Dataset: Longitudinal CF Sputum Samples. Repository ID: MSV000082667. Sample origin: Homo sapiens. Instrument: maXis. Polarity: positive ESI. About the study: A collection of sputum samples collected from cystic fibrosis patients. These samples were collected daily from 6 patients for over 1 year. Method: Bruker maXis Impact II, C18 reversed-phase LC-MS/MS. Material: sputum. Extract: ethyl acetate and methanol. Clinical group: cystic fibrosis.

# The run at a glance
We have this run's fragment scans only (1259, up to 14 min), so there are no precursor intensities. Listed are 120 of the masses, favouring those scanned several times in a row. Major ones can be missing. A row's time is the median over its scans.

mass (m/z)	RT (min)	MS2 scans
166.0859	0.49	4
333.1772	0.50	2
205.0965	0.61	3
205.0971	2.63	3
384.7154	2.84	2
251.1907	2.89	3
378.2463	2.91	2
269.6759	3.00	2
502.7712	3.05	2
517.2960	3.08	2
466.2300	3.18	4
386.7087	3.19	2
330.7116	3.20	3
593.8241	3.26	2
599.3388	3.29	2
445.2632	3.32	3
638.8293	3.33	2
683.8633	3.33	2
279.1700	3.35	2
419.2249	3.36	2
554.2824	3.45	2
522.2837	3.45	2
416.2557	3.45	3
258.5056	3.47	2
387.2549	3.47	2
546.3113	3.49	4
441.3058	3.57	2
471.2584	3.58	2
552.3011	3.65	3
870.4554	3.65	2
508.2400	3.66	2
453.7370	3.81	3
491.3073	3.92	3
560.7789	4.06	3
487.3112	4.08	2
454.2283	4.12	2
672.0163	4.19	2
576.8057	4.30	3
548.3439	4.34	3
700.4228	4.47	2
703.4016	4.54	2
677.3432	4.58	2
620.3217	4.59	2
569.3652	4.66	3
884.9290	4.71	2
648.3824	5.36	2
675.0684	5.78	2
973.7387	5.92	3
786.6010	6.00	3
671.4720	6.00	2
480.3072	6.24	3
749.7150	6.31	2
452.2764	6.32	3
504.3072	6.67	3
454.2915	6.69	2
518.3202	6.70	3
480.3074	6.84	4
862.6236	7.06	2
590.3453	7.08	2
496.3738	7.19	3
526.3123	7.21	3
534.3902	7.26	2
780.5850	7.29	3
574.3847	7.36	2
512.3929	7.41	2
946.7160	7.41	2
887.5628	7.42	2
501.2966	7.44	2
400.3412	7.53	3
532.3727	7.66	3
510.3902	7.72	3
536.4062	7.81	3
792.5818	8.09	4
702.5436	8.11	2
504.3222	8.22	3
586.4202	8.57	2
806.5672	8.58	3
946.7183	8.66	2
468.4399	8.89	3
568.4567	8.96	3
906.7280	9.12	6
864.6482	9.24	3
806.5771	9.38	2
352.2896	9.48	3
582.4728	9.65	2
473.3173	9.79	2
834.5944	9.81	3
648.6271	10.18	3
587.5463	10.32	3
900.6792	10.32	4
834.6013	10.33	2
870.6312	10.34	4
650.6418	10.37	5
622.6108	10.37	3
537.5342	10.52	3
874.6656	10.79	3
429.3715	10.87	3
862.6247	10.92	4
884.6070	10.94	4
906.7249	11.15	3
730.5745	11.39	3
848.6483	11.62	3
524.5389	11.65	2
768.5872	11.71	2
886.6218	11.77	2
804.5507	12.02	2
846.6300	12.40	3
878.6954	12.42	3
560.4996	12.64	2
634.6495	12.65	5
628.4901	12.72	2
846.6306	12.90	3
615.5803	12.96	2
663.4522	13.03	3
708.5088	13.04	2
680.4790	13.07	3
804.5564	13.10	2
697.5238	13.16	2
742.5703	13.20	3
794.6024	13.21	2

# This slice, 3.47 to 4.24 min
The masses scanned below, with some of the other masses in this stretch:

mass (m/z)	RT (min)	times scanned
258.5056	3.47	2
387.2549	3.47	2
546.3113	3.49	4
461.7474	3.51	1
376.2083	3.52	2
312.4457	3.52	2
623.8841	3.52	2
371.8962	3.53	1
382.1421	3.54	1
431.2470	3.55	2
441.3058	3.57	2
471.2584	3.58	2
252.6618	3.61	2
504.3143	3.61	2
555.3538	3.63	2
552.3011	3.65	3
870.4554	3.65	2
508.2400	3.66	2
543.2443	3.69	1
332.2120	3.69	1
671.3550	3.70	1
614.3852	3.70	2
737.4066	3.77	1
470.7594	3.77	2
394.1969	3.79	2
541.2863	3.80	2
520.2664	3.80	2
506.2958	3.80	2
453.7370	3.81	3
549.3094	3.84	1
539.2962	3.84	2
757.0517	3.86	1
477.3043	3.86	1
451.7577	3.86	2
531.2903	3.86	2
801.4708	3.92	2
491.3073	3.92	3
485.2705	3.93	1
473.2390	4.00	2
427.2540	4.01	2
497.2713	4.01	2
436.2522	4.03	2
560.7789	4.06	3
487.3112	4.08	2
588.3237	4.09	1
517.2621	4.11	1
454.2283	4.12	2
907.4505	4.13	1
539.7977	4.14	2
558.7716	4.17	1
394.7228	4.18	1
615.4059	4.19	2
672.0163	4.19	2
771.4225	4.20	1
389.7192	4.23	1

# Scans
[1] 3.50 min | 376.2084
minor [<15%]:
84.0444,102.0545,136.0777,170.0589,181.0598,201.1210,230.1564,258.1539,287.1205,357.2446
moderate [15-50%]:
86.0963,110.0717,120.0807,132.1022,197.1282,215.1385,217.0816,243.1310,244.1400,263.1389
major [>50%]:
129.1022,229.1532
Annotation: Low-mass fragments fit 132.1022 C6H14NO2+, 129.1022 C6H13N2O+, 120.0807 C8H10N+, 86.0963 C5H12N+, 84.0444 C4H6NO+. Commonly read as 120.0807 (phenylalanine immonium), 86.0963 (leucine or isoleucine immonium), though other structures fit. No confident formula. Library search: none.

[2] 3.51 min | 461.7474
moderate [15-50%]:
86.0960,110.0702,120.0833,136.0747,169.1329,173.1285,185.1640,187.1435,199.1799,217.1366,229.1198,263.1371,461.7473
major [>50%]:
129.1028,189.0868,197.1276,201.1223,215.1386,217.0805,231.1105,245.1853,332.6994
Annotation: Low-mass fragments fit 129.1028 C6H13N2O+, 86.0960 C5H12N+. Commonly read as 86.0960 (leucine or isoleucine immonium), though other structures fit. No confident formula. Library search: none.

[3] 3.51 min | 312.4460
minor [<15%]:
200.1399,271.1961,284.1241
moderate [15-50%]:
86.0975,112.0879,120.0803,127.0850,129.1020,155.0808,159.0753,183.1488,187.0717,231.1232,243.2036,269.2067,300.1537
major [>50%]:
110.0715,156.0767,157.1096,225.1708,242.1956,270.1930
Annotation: No confident formula. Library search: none.

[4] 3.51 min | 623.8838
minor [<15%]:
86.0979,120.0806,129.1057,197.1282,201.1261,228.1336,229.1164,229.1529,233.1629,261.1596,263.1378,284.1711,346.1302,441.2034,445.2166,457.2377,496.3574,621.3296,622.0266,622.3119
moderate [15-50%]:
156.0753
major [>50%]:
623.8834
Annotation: Low-mass fragments fit 120.0806 C8H10N+. Commonly read as 120.0806 (phenylalanine immonium), though other structures fit. No confident formula. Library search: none.

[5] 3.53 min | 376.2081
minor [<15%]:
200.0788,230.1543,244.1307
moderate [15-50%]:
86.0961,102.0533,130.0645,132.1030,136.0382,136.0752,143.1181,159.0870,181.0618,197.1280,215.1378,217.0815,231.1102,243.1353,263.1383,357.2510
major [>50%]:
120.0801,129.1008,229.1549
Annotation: Low-mass fragments fit 143.1181 C7H15N2O+, 130.0645 C9H8N+, 120.0801 C8H10N+, 86.0961 C5H12N+. Commonly read as 130.0645 (indole methylene), 120.0801 (phenylalanine immonium), 86.0961 (leucine or isoleucine immonium), though other structures fit. No confident formula. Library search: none.

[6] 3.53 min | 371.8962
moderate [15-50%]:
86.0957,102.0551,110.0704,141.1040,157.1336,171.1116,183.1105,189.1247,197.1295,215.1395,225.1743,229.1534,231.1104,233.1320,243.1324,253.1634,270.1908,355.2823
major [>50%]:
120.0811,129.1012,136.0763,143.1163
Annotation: Low-mass fragments fit 157.1336 C8H17N2O+, 136.0763 C8H10NO+, 120.0811 C8H10N+, 110.0704 C5H8N3+, 86.0957 C5H12N+. Commonly read as 136.0763 (tyrosine immonium), 120.0811 (phenylalanine immonium), 110.0704 (histidine immonium), though other structures fit. No confident formula. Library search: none.

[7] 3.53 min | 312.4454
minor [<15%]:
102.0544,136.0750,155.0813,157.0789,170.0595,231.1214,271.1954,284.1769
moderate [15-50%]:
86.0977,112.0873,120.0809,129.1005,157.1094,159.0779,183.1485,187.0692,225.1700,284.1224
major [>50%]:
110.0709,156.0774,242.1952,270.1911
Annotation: Low-mass fragments fit 110.0709 C5H8N3+, 102.0544 C4H8NO2+. Commonly read as 110.0709 (histidine immonium), though other structures fit. No confident formula. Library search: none.

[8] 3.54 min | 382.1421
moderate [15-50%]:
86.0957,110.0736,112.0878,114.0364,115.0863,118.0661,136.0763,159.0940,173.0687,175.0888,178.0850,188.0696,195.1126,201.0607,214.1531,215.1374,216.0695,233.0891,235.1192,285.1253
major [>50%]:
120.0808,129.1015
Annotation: Low-mass fragments fit 136.0763 C8H10NO+, 120.0808 C8H10N+, 115.0863 C5H11N2O+, 86.0957 C5H12N+. Commonly read as 136.0763 (tyrosine immonium), 120.0808 (phenylalanine immonium), 86.0957 (leucine or isoleucine immonium), though other structures fit. No confident formula. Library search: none.

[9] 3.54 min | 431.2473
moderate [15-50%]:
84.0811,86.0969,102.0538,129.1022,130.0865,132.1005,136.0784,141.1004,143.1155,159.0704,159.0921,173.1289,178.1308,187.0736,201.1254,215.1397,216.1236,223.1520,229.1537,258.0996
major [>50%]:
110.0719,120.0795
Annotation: Low-mass fragments fit 130.0865 C6H12NO2+, 129.1022 C6H13N2O+, 86.0969 C5H12N+, 84.0811 C5H10N+. Commonly read as 86.0969 (leucine or isoleucine immonium), 84.0811 (lysine or pipecolate immonium), though other structures fit. No confident formula. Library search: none.

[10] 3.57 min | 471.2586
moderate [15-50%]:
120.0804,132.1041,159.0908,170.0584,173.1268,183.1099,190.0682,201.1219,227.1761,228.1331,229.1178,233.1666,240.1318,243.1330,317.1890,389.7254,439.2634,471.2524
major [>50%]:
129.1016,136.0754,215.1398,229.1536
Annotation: Low-mass fragments fit 159.0908 C10H11N2+, 120.0804 C8H10N+. Commonly read as 159.0908 (tryptophan immonium), 120.0804 (phenylalanine immonium), though other structures fit. No confident formula. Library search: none.

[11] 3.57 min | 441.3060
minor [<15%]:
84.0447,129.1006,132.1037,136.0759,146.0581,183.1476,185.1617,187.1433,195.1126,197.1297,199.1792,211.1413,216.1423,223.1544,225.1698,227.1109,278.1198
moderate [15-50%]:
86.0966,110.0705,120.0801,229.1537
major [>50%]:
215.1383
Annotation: Likely formula C22H40N4O5 ([M+H]+, ion C22H41N4O5+). This scan alone may not settle the call. Confidence 0.90.

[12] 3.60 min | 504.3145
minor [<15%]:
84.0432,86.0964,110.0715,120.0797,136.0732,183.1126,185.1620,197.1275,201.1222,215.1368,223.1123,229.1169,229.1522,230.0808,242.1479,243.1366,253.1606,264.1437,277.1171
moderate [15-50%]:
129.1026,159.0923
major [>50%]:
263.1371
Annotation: Low-mass fragments fit 129.1026 C6H13N2O+, 86.0964 C5H12N+. No confident formula. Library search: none.

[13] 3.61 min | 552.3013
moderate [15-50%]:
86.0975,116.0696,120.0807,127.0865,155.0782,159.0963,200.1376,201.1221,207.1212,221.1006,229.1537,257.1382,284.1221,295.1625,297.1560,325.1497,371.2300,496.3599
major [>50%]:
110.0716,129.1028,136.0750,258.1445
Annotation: Fragment formulas: 258.1445 C11H20N3O4+, 136.0750 C8H10NO+, 110.0716 C5H8N3+. Ion formula probably C26H42N5O8+. Confidence 0.60.

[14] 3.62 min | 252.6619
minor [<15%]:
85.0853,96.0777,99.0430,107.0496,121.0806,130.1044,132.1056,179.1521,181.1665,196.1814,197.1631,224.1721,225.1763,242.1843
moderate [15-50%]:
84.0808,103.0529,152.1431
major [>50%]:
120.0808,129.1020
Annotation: No confident formula. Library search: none.

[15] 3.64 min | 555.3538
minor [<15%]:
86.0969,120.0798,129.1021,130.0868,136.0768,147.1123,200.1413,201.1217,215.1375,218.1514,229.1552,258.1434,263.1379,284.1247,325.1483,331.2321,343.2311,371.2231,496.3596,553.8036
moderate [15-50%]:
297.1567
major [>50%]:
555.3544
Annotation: Low-mass fragments fit 147.1123 C6H15N2O2+, 130.0868 C6H12NO2+, 129.1021 C6H13N2O+, 120.0798 C8H10N+, 86.0969 C5H12N+. Commonly read as 120.0798 (phenylalanine immonium), 86.0969 (leucine or isoleucine immonium), though other structures fit. No confident formula. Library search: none.

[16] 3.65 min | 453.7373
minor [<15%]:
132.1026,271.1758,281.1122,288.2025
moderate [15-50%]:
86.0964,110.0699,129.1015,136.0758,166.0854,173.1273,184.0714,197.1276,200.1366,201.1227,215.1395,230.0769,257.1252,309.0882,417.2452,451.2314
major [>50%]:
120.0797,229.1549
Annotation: Low-mass fragments fit 136.0758 C8H10NO+, 132.1026 C6H14NO2+, 86.0964 C5H12N+. Commonly read as 136.0758 (tyrosine immonium), though other structures fit. No confident formula. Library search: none.

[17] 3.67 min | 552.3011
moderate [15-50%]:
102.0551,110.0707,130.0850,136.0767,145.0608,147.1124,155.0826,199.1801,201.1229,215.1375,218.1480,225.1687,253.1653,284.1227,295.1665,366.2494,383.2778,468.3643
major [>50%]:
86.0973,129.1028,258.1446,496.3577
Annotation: Ion formula probably C26H42N5O8+. Confidence 0.56.

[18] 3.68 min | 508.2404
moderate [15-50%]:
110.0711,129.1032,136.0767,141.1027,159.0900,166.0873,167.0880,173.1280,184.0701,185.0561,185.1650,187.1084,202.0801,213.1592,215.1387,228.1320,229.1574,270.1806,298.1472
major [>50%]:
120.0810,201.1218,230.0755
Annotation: Likely formula C23H33N5O8 ([M+H]+, ion C23H34N5O8+). This scan alone may not settle the call. Confidence 0.85.

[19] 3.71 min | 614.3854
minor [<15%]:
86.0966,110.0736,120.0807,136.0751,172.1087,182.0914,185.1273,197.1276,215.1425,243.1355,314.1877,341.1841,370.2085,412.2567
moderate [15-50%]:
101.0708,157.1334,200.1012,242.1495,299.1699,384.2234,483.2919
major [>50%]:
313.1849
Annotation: Fragments: 483.2919 C22H39N6O6+, 384.2234 C17H30N5O5+, 313.1849 C13H29O8+, 242.1495 C11H20N3O3+, 157.1334 C8H17N2O+, 101.0708 C4H9N2O+. [M+H]+ of C28H51N7O8; a weak lead is CCC(C)C(NC(=O)C(NC(=O)C(C)NC(=O)C(C)N)C(C)C)C(=O)NC(CCC(N)=O)C(=O)NC(CC(C)C)C(=O)O or something close to it. Confidence 0.51.

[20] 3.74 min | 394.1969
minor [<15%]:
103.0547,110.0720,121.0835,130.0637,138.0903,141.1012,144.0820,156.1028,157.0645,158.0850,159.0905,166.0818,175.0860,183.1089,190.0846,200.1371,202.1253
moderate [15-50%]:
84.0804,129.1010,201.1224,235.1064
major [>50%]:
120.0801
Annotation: Fragments: 201.1224 C9H17N2O3+, 120.0801 C8H10N+. [M+H]+ of C19H27N3O6; a weak lead is Leu-Phe-Asp, CC(C)CC(N)C(=O)NC(Cc1ccccc1)C(=O)NC(CC(=O)O)C(=O)O or something close to it. Confidence 0.52.

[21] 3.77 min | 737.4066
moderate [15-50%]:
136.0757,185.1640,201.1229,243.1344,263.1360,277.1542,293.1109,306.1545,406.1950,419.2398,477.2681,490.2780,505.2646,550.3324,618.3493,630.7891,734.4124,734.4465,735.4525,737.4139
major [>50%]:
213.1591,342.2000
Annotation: Assigned ions: 213.1591 C11H21N2O2+, 185.1640 C10H21N2O+. Likely formula C35H56N6O11 ([M+H]+, ion C35H57N6O11+). Confidence 0.96.

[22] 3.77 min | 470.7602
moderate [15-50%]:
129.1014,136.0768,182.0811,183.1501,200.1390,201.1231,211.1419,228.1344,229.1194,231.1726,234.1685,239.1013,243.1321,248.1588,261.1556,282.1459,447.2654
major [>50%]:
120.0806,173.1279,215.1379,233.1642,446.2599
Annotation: Low-mass fragments fit 120.0806 C8H10N+. Commonly read as 120.0806 (phenylalanine immonium), though other structures fit. No confident formula. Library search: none.

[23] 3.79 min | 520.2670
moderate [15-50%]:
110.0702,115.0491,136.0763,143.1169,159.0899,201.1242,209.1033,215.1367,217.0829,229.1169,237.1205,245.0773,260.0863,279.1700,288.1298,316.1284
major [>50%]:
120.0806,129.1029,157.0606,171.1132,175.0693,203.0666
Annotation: Low-mass fragments fit 157.0606 C6H9N2O3+, 136.0763 C8H10NO+, 129.1029 C6H13N2O+, 120.0806 C8H10N+. Commonly read as 136.0763 (tyrosine immonium), 120.0806 (phenylalanine immonium), though other structures fit. No confident formula. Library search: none.

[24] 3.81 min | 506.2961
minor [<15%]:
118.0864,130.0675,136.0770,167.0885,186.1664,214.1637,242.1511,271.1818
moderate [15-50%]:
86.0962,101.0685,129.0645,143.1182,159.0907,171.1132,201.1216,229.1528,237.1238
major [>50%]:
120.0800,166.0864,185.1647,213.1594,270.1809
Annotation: Likely formula C25H39N5O6 ([M+H]+, ion C25H40N5O6+). Confidence 0.87.

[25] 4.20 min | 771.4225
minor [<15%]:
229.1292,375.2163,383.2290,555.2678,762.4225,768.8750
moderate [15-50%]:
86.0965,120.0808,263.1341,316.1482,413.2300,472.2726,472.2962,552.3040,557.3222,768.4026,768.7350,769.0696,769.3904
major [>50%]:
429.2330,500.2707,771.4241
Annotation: Low-mass fragments fit 120.0808 C8H10N+, 86.0965 C5H12N+. Commonly read as 120.0808 (phenylalanine immonium), 86.0965 (leucine or isoleucine immonium), though other structures fit. No confident formula. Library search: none.

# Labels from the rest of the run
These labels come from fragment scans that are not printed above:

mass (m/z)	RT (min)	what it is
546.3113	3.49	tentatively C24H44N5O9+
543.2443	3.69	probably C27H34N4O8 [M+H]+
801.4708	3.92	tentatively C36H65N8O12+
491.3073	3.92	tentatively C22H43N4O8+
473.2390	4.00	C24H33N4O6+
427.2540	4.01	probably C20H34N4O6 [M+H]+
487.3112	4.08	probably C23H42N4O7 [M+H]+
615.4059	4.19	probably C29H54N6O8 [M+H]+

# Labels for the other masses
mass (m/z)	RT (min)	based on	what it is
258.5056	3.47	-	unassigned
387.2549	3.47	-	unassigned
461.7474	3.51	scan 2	unassigned
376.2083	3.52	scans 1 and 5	unassigned
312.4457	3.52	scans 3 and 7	unassigned
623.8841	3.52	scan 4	unassigned
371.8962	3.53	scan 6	unassigned
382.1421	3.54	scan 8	unassigned
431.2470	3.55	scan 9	unassigned
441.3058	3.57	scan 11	probably C22H40N4O5 [M+H]+
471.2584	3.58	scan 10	unassigned
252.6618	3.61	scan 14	unassigned
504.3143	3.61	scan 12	unassigned
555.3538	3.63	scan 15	unassigned
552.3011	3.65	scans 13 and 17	tentatively C26H42N5O8+
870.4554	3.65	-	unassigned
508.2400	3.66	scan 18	probably C23H33N5O8 [M+H]+
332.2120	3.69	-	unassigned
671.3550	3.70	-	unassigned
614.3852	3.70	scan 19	tentatively CCC(C)C(NC(=O)C(NC(=O)C(C)NC(=O)C(C)N)C(C)C)C(=O)NC(CCC(N)=O)C(=O)NC(CC(C)C)C(=O)O or an isomer, C28H51N7O8 [M+H]+
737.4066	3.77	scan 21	probably C35H56N6O11 [M+H]+
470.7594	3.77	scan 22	unassigned
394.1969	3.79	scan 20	tentatively Leu-Phe-Asp or an isomer, C19H27N3O6 [M+H]+
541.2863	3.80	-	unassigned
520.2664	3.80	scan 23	unassigned
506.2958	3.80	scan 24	probably C25H39N5O6 [M+H]+
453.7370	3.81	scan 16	unassigned
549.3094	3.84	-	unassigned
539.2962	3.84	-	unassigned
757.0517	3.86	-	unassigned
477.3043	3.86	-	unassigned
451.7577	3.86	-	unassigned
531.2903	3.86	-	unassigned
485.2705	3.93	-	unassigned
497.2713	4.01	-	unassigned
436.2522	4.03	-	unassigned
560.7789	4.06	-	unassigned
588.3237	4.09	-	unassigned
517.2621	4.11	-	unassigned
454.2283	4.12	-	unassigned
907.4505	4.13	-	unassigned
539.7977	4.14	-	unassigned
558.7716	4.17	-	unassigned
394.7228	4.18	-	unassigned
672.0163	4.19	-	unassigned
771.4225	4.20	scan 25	unassigned
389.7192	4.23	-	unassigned